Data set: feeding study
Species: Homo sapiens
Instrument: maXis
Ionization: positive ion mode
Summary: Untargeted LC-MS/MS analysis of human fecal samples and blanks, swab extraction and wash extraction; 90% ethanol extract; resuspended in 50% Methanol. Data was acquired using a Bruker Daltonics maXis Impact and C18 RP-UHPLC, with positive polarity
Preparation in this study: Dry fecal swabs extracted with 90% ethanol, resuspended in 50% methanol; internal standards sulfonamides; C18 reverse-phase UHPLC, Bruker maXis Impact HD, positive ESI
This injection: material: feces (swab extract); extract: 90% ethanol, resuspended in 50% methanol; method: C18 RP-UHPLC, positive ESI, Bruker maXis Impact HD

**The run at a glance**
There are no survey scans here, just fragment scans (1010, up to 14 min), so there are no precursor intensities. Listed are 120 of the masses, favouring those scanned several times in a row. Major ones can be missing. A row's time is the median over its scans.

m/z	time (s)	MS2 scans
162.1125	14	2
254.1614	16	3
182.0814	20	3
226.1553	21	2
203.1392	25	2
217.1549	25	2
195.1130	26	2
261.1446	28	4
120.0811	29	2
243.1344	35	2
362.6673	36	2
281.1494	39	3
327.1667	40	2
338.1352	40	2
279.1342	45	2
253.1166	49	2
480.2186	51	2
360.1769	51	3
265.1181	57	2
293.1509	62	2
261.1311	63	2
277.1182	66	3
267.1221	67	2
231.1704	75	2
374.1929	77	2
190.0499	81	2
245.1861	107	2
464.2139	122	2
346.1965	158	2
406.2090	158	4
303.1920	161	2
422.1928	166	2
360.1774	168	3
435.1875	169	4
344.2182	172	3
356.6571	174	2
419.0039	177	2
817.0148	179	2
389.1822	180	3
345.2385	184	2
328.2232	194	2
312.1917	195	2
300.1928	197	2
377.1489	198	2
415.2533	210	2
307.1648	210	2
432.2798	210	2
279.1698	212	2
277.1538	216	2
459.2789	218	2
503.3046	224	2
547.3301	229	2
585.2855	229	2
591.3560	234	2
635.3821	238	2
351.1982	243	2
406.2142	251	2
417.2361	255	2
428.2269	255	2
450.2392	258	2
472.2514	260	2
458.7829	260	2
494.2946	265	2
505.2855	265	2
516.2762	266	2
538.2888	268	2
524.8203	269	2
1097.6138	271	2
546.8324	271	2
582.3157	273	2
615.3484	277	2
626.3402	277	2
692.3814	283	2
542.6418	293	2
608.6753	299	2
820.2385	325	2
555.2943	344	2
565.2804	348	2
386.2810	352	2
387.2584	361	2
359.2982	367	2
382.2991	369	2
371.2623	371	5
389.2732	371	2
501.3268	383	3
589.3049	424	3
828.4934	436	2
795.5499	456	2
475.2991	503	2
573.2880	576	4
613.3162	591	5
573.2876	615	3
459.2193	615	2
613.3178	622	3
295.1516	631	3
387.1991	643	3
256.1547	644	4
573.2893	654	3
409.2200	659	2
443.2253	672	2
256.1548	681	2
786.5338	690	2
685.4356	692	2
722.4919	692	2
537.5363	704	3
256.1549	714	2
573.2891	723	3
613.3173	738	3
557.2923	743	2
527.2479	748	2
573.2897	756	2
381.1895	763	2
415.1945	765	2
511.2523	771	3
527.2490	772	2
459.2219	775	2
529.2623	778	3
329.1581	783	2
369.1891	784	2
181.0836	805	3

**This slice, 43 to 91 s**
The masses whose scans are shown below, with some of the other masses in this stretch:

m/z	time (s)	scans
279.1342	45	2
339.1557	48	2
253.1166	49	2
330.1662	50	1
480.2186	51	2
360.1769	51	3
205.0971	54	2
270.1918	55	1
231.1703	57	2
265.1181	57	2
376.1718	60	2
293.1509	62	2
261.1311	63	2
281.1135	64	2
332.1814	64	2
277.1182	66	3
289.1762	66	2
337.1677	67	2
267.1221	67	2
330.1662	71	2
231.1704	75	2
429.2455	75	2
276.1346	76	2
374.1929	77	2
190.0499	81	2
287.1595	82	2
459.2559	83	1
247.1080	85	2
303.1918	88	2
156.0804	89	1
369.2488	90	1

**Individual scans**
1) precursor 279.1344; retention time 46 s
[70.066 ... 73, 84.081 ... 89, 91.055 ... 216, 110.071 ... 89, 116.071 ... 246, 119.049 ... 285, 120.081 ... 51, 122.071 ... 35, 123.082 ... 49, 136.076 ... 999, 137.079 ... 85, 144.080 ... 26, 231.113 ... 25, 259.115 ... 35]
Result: Level 3: C14H18N2O4 | [M+H]+ | tyrosyl-proline or isomer | NC(Cc1ccc(O)cc1)C(=O)N1CCCC1C(=O)O. (Organic acids and derivatives / Carboxylic acids and derivatives).
Annotated peaks: 70.066 C4H8N+ | 84.081 C5H10N+ | 91.055 C7H7+ | 116.071 C5H10NO2+ | 119.049 C8H7O+ | 120.081 C8H10N+ | 136.076 C8H10NO+

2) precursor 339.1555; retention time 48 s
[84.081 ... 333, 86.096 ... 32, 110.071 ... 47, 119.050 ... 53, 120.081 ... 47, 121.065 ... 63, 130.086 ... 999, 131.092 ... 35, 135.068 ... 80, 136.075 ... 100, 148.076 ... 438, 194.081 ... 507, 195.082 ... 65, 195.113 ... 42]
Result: C16H23N2O6+; most likely C16H22N2O6 as [M+H]+. No structure assigned. Confidence 0.93. Likely class: Carboxylic acids and derivatives.
Annotated peaks: 84.081 C5H10N+ | 119.050 C8H7O+ | 120.081 C8H10N+ | 121.065 C8H9O+ | 130.086 C6H12NO2+ | 148.076 C9H10NO+ | 194.081 C10H12NO3+ | 195.113 C10H15N2O2+

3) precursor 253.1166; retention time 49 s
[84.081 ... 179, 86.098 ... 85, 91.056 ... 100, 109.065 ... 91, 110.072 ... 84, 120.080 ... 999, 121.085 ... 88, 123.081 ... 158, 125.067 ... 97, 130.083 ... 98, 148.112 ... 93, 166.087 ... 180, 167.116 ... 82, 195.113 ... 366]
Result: Ion formula probably C12H17N2O4+. Another ion of the same compound would help confirm this. Confidence 0.70.
Annotated peaks: 84.081 C5H10N+ | 86.098 C5H12N+ | 91.056 C7H7+ | 109.065 C7H9O+ | 120.080 C8H10N+ | 123.081 C8H11O+ | 148.112 C10H14N+ | 166.087 C9H12NO2+ (C3H5NO2 lost) | 195.113 C10H15N2O2+ (C2H2O2 lost)

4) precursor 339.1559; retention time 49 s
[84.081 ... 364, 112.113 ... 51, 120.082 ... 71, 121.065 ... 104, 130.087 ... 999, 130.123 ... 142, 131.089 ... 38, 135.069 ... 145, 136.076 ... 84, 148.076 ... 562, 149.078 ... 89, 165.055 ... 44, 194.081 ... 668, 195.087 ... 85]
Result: C16H23N2O6+; most likely C16H22N2O6 as [M+H]+. No structure assigned. Confidence 0.91. Likely class: Carboxylic acids and derivatives.
Annotated peaks: 84.081 C5H10N+ | 112.113 C7H14N+ | 120.082 C8H10N+ | 121.065 C8H9O+ | 130.087 C6H12NO2+ | 130.123 C7H16NO+ | 135.069 C8H9NO+• | 136.076 C8H10NO+ | 148.076 C9H10NO+ | 165.055 C9H9O3+ | 194.081 C10H12NO3+ | 195.087 C7H15O6+

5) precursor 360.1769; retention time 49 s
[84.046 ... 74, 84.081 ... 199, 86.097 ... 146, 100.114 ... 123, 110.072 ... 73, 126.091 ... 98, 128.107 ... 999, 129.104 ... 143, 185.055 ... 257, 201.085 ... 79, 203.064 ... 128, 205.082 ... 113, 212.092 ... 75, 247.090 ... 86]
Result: C15H26N3O7+; most likely C15H25N3O7 as [M+H]+. No structure assigned. Confidence 0.92. Likely class: Polypeptides.
Annotated peaks: 84.081 C5H10N+ | 86.097 C5H12N+ | 100.114 C6H14N+ | 110.072 C5H8N3+ | 126.091 C7H12NO+ | 128.107 C7H14NO+ | 205.082 C7H13N2O5+ | 212.092 C10H14NO4+

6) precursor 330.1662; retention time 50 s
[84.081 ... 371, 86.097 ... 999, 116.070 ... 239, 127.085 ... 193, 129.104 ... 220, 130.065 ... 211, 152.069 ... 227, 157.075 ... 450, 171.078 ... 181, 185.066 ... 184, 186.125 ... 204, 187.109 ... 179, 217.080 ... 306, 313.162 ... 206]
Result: Ion formula probably C14H24N3O6+. Another ion of the same compound would help confirm this. Confidence 0.75.
Annotated peaks: 84.081 C5H10N+ | 86.097 C5H12N+ | 129.104 C6H13N2O+ | 130.065 C9H8N+ | 171.078 C10H9N3+• | 186.125 C8H16N3O2+ | 187.109 C8H15N2O3+

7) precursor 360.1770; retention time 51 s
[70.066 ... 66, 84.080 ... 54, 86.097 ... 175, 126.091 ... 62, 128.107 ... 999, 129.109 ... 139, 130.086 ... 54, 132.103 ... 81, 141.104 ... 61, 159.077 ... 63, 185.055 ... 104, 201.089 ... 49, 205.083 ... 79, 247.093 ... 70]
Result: C15H26N3O7+; most likely C15H25N3O7 as [M+H]+. No structure assigned. Confidence 0.92. Likely class: Polypeptides.
Annotated peaks: 70.066 C4H8N+ | 84.080 C5H10N+ | 86.097 C5H12N+ | 126.091 C7H12NO+ | 128.107 C7H14NO+ | 130.086 C6H12NO2+ | 132.103 C6H14NO2+ | 141.104 C7H13N2O+ | 159.077 C6H11N2O3+ | 185.055 C7H9N2O4+ | 201.089 C8H13N2O4+ | 205.083 C7H13N2O5+ | 247.093 C9H15N2O6+

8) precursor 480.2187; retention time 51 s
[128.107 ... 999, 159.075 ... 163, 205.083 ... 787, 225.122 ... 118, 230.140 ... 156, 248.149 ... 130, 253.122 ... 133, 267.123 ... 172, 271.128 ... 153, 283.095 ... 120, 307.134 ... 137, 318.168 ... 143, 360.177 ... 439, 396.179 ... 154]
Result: Mass differences fit C6H10O5 to 318.168.

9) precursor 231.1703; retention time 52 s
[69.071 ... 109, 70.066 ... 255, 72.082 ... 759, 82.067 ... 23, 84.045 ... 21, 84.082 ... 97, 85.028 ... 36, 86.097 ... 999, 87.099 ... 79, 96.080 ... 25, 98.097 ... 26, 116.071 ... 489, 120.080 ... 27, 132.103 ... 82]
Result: C11H23N2O3+; most likely C11H22N2O3 as [M+H]+. No structure assigned. Confidence 0.96. Likely class: Carboxylic acids and derivatives.
Annotated peaks: 69.071 C5H9+ | 70.066 C4H8N+ | 72.082 C4H10N+ | 84.082 C5H10N+ | 86.097 C5H12N+ | 116.071 C5H10NO2+ | 132.103 C6H14NO2+ (C5H9NO lost)

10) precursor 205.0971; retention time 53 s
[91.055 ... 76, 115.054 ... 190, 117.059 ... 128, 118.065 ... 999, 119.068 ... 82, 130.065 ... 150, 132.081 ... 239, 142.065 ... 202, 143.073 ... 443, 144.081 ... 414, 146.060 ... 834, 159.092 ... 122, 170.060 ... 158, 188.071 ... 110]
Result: Tryptophan, C11H12N2O2, [M+H]+, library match (level 2). SMILES NC(Cc1c[nH]c2ccccc12)C(=O)O. Compound class: Organoheterocyclic compounds > Indoles and derivatives.
Annotated peaks: 91.055 C7H7+ | 115.054 C9H7+ (C2H6N2O2 lost) | 118.065 C8H8N+ (piece *c1c[nH]c2ccccc12) | 130.065 C9H8N+ indolylmethyl (quinolinium) | 132.081 C9H10N+ (piece *Cc1c[nH]c2ccccc12) | 142.065 C10H8N+ (CH5NO2 lost) | 143.073 C10H9N+• | 144.081 C10H10N+ (CH3NO2 lost) | 146.060 C9H8NO+ (C2H5NO lost) | 159.092 C10H11N2+ tryptophan immonium | 170.060 C11H8NO+ (H2O + NH3 lost) | 188.071 C11H10NO2+ (NH3 lost)

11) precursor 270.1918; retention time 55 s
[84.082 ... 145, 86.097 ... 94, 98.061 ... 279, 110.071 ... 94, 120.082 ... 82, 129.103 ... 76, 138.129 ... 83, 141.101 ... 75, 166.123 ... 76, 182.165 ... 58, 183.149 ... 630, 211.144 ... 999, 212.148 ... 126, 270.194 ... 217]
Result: C12H24N5O2+; most likely C12H23N5O2 as [M+H]+. No structure assigned. Confidence 0.94. Likely class: Carboxylic acids and derivatives.
Candidates for C12H23N5O2 [M+H]+, with the chance of each: cyclo(L-Leu-Arg), CC(C)CC1NC(=O)C(CCCNC(=N)N)NC1=O, p=49% | CCC(C)C1NC(=O)C(CCCNC(=N)N)NC1=O (in silico), p=8% | none of these, p=43%
Annotated peaks: 84.082 C5H10N+ | 86.097 C5H12N+ | 98.061 C5H8NO+ | 110.071 C5H8N3+ | 120.082 C8H10N+ | 129.103 C6H13N2O+ | 138.129 C9H16N+ | 166.123 C10H16NO+ | 182.165 C10H20N3+ (C2H4N2O2 lost) | 183.149 C10H19N2O+ (C2H5N3O lost) | 211.144 C11H19N2O2+ (CH5N3 lost) | 270.194 C12H24N5O2+ (precursor)

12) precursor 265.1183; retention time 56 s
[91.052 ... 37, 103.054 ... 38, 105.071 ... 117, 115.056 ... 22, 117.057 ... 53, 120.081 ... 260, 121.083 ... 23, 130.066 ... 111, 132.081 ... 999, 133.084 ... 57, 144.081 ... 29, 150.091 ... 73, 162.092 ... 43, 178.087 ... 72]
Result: C13H17N2O4+; most likely C13H16N2O4 as [M+H]+. No structure assigned. Confidence 0.95. Likely class: Carboxylic acids and derivatives.
Annotated peaks: 105.071 C8H9+ | 120.081 C8H10N+ | 130.066 C9H8N+ | 132.081 C9H10N+ | 150.091 C9H12NO+ | 162.092 C10H12NO+ | 178.087 C10H12NO2+ (C3H5NO2 lost)

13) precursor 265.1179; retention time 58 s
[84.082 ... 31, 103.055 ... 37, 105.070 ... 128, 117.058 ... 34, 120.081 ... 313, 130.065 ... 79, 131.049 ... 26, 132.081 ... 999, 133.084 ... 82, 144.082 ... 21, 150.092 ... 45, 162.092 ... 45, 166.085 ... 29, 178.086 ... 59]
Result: C13H17N2O4+; most likely C13H16N2O4 as [M+H]+. No structure assigned. Confidence 0.95. Likely class: Carboxylic acids and derivatives.
Annotated peaks: 105.070 C8H9+ | 120.081 C8H10N+ | 130.065 C9H8N+ | 132.081 C9H10N+ | 150.092 C9H12NO+ | 162.092 C10H12NO+ | 178.086 C10H12NO2+ (C3H5NO2 lost)

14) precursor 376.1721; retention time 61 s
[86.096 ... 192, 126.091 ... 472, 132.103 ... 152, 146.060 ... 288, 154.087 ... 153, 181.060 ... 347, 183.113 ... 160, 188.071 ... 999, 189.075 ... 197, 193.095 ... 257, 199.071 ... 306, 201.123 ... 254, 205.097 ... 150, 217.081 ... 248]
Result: Ion formula probably C15H26N3O8+. This spectrum alone may not be enough to confirm it. Confidence 0.66.
Candidates for C15H25N3O8 [M+H]+, with the chance of each: Val-Glu-Glu, CC(C)C(N)C(=O)NC(CCC(=O)O)C(=O)NC(CCC(=O)O)C(=O)O, p=12% | none of these, p=88%
Annotated peaks: 86.096 C5H12N+ | 126.091 C7H12NO+ | 132.103 C6H14NO2+ | 146.060 C9H8NO+ | 154.087 C8H12NO2+ | 181.060 C8H9N2O3+ | 183.113 C9H15N2O2+ | 188.071 C11H10NO2+ | 199.071 C8H11N2O4+ | 201.123 C9H17N2O3+ | 205.097 C11H13N2O2+ | 217.081 C8H13N2O5+

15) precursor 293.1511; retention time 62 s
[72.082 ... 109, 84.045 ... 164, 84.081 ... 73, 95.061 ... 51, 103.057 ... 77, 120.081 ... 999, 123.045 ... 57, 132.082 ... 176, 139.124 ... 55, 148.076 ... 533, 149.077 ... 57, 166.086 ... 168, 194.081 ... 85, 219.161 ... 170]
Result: By mass alone: 139.124 C8H15N2+, 132.082 C9H10N+, 120.081 C8H10N+, 95.061 C5H7N2+, 84.081 C5H10N+, 84.045 C4H6NO+, 72.082 C4H10N+. Possible markers: 120.081 (phenylalanine immonium), 84.045 (glutamate or glutamine fragment). Tentative formulas, best first: C12H25N2O4S+ 0.14; C15H21N2O4+ 0.10.

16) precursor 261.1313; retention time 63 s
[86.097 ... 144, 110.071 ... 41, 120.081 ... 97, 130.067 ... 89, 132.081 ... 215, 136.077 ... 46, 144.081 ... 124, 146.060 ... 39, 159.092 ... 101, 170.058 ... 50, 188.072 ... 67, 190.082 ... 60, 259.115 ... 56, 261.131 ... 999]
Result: By mass alone: 136.077 C8H10NO+, 132.081 C9H10N+, 120.081 C8H10N+, 86.097 C5H12N+. Possible markers: 136.077 (tyrosine immonium), 120.081 (phenylalanine immonium).

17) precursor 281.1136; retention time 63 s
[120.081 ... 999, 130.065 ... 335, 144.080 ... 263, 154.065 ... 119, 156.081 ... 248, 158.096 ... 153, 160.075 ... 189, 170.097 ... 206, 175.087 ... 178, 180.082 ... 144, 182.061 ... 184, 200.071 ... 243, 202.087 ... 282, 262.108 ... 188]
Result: [M+H]+ of C13H16N2O5; probably Asp-Phe, NC(CC(=O)O)C(=O)NC(Cc1ccccc1)C(=O)O or a near isomer. Confidence 0.76.
Candidates for C13H16N2O5 [M+H]+, with the chance of each: Asp-Phe, NC(CC(=O)O)C(=O)NC(Cc1ccccc1)C(=O)O, p=45% | H-phe-asp-oh, NC(Cc1ccccc1)C(=O)NC(CC(=O)O)C(=O)O, p=7% | none of these, p=48%
Annotated peaks: 120.081 C8H10N+ | 130.065 C9H8N+ | 144.080 C10H10N+ | 154.065 C11H8N+ | 156.081 C11H10N+ | 158.096 C11H12N+ | 160.075 C10H10NO+ | 170.097 C12H12N+ | 175.087 C10H11N2O+ | 182.061 C12H8NO+ | 200.071 C12H10NO2+ | 202.087 C12H12NO2+ (CH5NO3 lost)

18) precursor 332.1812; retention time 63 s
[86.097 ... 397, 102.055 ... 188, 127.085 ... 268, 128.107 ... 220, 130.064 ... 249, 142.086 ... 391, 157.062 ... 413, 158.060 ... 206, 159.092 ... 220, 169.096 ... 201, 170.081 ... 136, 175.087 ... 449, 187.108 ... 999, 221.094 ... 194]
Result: C14H26N3O6+; most likely C14H25N3O6 as [M+H]+. No structure assigned. Confidence 0.94.
Annotated peaks: 86.097 C5H12N+ | 102.055 C4H8NO2+ | 128.107 C7H14NO+ | 142.086 C7H12NO2+ | 157.062 C6H9N2O3+ | 158.060 C10H8NO+ | 159.092 C10H11N2+ | 170.081 C8H12NO3+ | 175.087 C10H11N2O+ | 187.108 C8H15N2O3+ | 221.094 C11H13N2O3+

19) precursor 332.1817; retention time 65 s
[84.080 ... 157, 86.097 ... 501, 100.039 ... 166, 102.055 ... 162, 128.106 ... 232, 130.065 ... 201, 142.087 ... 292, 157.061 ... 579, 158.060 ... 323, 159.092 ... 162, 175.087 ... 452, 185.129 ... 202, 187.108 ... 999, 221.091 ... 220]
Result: C14H26N3O6+; most likely C14H25N3O6 as [M+H]+. No structure assigned. Confidence 0.94.
Annotated peaks: 84.080 C5H10N+ | 86.097 C5H12N+ | 100.039 C4H6NO2+ | 102.055 C4H8NO2+ | 128.106 C7H14NO+ | 130.065 C9H8N+ | 142.087 C7H12NO2+ | 157.061 C6H9N2O3+ | 158.060 C10H8NO+ | 159.092 C10H11N2+ | 175.087 C10H11N2O+ | 185.129 C9H17N2O2+ | 187.108 C8H15N2O3+

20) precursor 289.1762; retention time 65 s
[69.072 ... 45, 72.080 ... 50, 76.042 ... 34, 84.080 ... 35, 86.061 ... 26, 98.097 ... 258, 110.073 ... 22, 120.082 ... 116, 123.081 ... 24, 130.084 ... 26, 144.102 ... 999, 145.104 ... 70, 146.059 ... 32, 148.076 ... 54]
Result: C13H25N2O5+; most likely C13H24N2O5 as [M+H]+. No structure assigned. Confidence 0.91. Likely class: Carboxylic acids and derivatives.
Candidates for C13H24N2O5 [M+H]+, with the chance of each: CCC(C)C(NCC(=O)O)C(=O)NC(C(=O)O)C(C)C (in silico), p=6% | CCC(C)C(NCC(=O)NC(C(=O)O)C(C)C)C(=O)O (in silico), p=4% | none of these, p=90%
Annotated peaks: 72.080 C4H10N+ | 98.097 C6H12N+ | 120.082 C8H10N+ | 144.102 C7H14NO2+ | 148.076 C9H10NO+

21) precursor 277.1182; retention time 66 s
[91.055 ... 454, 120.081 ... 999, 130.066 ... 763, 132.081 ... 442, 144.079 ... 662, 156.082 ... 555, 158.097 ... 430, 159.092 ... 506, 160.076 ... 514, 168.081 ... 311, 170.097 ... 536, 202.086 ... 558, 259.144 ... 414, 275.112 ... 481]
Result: C14H17N2O4+; most likely C14H16N2O4 as [M+H]+. No structure assigned. Confidence 0.92.
Annotated peaks: 91.055 C7H7+ | 120.081 C8H10N+ | 130.066 C9H8N+ | 132.081 C9H10N+ | 156.082 C11H10N+ | 158.097 C11H12N+ | 159.092 C10H11N2+ | 160.076 C10H10NO+ | 168.081 C12H10N+ | 170.097 C12H12N+ | 202.086 C12H12NO2+ (C2H5NO2 lost)

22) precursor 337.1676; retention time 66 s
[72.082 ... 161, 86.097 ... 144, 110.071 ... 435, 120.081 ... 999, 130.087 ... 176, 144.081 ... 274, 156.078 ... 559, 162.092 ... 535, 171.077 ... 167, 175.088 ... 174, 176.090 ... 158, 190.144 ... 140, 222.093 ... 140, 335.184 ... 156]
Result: By mass alone: 144.081 C10H10N+, 130.087 C6H12NO2+, 120.081 C8H10N+, 86.097 C5H12N+. Possible markers: 120.081 (phenylalanine immonium).

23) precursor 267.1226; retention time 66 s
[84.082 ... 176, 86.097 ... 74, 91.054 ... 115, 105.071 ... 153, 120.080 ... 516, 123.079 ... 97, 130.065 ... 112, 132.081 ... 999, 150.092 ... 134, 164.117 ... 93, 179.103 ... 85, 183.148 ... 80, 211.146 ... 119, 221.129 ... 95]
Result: Mass differences fit C6H10O5 to 105.071. By mass alone: 132.081 C9H10N+, 130.065 C9H8N+, 105.071 C8H9+, 86.097 C5H12N+, 84.082 C5H10N+. Possible markers: 84.082 (lysine or pipecolate immonium).

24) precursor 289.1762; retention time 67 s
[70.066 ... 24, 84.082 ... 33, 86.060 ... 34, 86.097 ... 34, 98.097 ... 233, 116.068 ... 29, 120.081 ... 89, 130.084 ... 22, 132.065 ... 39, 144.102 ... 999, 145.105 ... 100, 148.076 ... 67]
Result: C13H25N2O5+; most likely C13H24N2O5 as [M+H]+. No structure assigned. Confidence 0.91. Likely class: Carboxylic acids and derivatives.
Candidates for C13H24N2O5 [M+H]+, with the chance of each: CCC(C)C(NCC(=O)O)C(=O)NC(C(=O)O)C(C)C (in silico), p=6% | CCC(C)C(NCC(=O)NC(C(=O)O)C(C)C)C(=O)O (in silico), p=4% | none of these, p=90%
Annotated peaks: 98.097 C6H12N+ | 120.081 C8H10N+ | 144.102 C7H14NO2+ | 148.076 C9H10NO+

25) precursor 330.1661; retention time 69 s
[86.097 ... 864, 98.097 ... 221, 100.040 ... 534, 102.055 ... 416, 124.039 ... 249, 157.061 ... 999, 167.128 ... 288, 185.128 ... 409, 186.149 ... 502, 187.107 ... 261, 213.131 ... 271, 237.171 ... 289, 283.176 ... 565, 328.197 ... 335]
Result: Ion formula probably C14H24N3O6+. Confidence 0.53.
Annotated peaks: 86.097 C5H12N+ | 98.097 C6H12N+ | 100.040 C4H6NO2+ | 102.055 C4H8NO2+ | 124.039 C6H6NO2+ | 157.061 C6H9N2O3+ | 185.128 C9H17N2O2+ | 186.149 C10H20NO2+ | 187.107 C8H15N2O3+

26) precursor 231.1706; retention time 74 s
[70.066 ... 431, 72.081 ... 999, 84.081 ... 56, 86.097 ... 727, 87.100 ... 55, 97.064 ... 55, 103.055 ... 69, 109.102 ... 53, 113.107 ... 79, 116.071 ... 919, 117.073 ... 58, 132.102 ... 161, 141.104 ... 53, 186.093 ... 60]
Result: Level 3: related to the [M+H]+ ion of Leucylproline, CC(C)CC(N)C(=O)N1CCCC1C(=O)O, with +H2 (+2.0157 Da). That gives C11H22N2O3 ([M+H]+). The formula is firmer than the structure.
Annotated peaks: 70.066 C4H8N+ | 72.081 C4H10N+ | 84.081 C5H10N+ | 86.097 C5H12N+ | 109.102 C8H13+ | 116.071 C5H10NO2+ | 132.102 C6H14NO2+ (C5H9NO lost)

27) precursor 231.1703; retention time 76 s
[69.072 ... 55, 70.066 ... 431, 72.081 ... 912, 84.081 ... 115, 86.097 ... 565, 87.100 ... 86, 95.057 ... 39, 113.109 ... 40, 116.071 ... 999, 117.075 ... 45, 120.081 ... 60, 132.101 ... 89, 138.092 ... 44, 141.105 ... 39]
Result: C11H23N2O3+; most likely C11H22N2O3 as [M+H]+. No structure assigned. Confidence 0.97. Likely class: Carboxylic acids and derivatives.
Annotated peaks: 70.066 C4H8N+ | 72.081 C4H10N+ | 84.081 C5H10N+ | 86.097 C5H12N+ | 113.109 C6H13N2+ | 116.071 C5H10NO2+ | 120.081 C8H10N+ | 132.101 C6H14NO2+ (C5H9NO lost) | 138.092 C8H12NO+

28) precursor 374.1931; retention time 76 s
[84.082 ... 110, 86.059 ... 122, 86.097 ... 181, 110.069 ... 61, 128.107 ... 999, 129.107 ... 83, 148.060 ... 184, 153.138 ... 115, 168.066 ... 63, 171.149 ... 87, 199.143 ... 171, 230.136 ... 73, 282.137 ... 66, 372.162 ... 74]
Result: By mass alone: 86.097 C5H12N+, 86.059 C4H8NO+, 84.082 C5H10N+. Possible markers: 86.097 (leucine or isoleucine immonium).

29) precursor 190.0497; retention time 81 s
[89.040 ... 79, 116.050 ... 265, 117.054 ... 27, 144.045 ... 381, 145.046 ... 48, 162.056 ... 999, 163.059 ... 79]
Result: [M+H]+, C10H7NO3, O=C(O)c1cc(=O)c2ccccc2[nH]1, Kynurenic acid [level 2] The spectrum does not separate it from 1-oxo-1,2-dihydroisoquinoline-3-carboxylic acid (O=C(O)c1cc2ccccc2c(=O)[nH]1). Class: Organoheterocyclic compounds > Quinolines and derivatives.
Annotated peaks: 89.040 C7H5+ | 116.050 C8H6N+ (C2H2O3 lost) | 144.045 C9H6NO+ (CH2O2 lost) | 162.056 C9H8NO2+ (CO lost)

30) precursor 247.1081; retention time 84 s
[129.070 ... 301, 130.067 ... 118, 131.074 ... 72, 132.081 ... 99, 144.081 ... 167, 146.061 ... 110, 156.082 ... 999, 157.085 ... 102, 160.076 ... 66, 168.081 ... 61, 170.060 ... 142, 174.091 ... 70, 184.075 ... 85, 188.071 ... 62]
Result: C13H15N2O3+; most likely C13H14N2O3 as [M+H]+. No structure assigned. Confidence 0.98.
Candidates for C13H14N2O3 [M+H]+, with the chance of each: O=C(O)C1Cc2c([nH]c3ccccc23)C(CO)N1, p=38% | 3-(2-acetyl-1H-indol-3-yl)-2-aminopropanoic acid, CC(=O)c1[nH]c2ccccc2c1CC(N)C(=O)O, p=4% | 3-(3-acetylindol-3-yl)-2-aminopropanoic acid, CC(=O)C1(CC(N)C(=O)O)C=Nc2ccccc21, p=3% | none of these, p=55%
Annotated peaks: 129.070 C10H9+ | 130.067 C9H8N+ | 132.081 C9H10N+ | 144.081 C10H10N+ | 146.061 C9H8NO+ | 156.082 C11H10N+ (C2H5NO3 lost) | 160.076 C10H10NO+ (C3H5NO2 lost) | 168.081 C12H10N+ (CH5NO3 lost) | 170.060 C11H8NO+ (C2H7NO2 lost) | 174.091 C11H12NO+ (C2H3NO2 lost) | 184.075 C12H10NO+ (CH5NO2 lost) | 188.071 C11H10NO2+ (C2H5NO lost)

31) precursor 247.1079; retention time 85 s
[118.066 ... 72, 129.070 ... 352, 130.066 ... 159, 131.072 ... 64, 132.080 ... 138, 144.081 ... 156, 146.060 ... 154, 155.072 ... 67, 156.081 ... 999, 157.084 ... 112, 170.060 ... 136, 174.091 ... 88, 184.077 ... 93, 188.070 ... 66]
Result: Level 3: related to the [M+H]+ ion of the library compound, COC(=O)C1(C)NCCc2c1[nH]c1ccccc21, with +O -CH2 (+1.9793 Da). Likely C13H14N2O3, observed as [M+H]+. The formula is firmer than the structure.
Annotated peaks: 118.066 C8H8N+ | 129.070 C10H9+ | 130.066 C9H8N+ | 144.081 C10H10N+ | 146.060 C9H8NO+ | 156.081 C11H10N+ (C2H5NO3 lost) | 170.060 C11H8NO+ (C2H7NO2 lost) | 184.077 C12H10NO+ (CH5NO2 lost) | 188.070 C11H10NO2+ (C2H5NO lost)

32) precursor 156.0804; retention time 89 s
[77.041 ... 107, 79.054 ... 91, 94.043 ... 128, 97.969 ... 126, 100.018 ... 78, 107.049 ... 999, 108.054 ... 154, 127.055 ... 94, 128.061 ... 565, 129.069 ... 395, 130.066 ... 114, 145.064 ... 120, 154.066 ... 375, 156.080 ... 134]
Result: Ion formula probably C11H10N+.

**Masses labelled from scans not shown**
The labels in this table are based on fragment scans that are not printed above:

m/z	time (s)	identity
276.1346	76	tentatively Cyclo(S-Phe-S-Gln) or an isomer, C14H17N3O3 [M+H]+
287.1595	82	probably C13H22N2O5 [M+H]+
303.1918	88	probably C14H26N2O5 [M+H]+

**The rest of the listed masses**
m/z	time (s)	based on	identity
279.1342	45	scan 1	tentatively tyrosyl-proline or an isomer, C14H18N2O4 [M+H]+
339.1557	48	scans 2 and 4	probably C16H22N2O6 [M+H]+
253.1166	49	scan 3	tentatively C12H17N2O4+
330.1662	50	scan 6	tentatively C14H24N3O6+
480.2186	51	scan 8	unknown
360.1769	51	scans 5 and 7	probably C15H25N3O7 [M+H]+
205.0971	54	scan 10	putatively Tryptophan, C11H12N2O2 [M+H]+
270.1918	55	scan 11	probably C12H23N5O2 [M+H]+
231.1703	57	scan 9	probably C11H22N2O3 [M+H]+
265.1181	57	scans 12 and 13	probably C13H16N2O4 [M+H]+
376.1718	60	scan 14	tentatively C15H26N3O8+
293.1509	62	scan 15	unknown
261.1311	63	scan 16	unknown
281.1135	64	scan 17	likely Asp-Phe or an isomer, C13H16N2O5 [M+H]+
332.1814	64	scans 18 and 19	probably C14H25N3O6 [M+H]+
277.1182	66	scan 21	probably C14H16N2O4 [M+H]+
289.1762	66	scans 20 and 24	probably C13H24N2O5 [M+H]+
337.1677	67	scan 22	unknown
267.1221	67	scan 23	unknown
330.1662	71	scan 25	tentatively C14H24N3O6+
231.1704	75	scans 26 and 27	probably C11H22N2O3 [M+H]+
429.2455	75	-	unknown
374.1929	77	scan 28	unknown
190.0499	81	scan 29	putatively Kynurenic acid or an isomer, C10H7NO3 [M+H]+
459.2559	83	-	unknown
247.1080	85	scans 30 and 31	probably C13H14N2O3 [M+H]+
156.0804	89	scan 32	tentatively C11H10N+
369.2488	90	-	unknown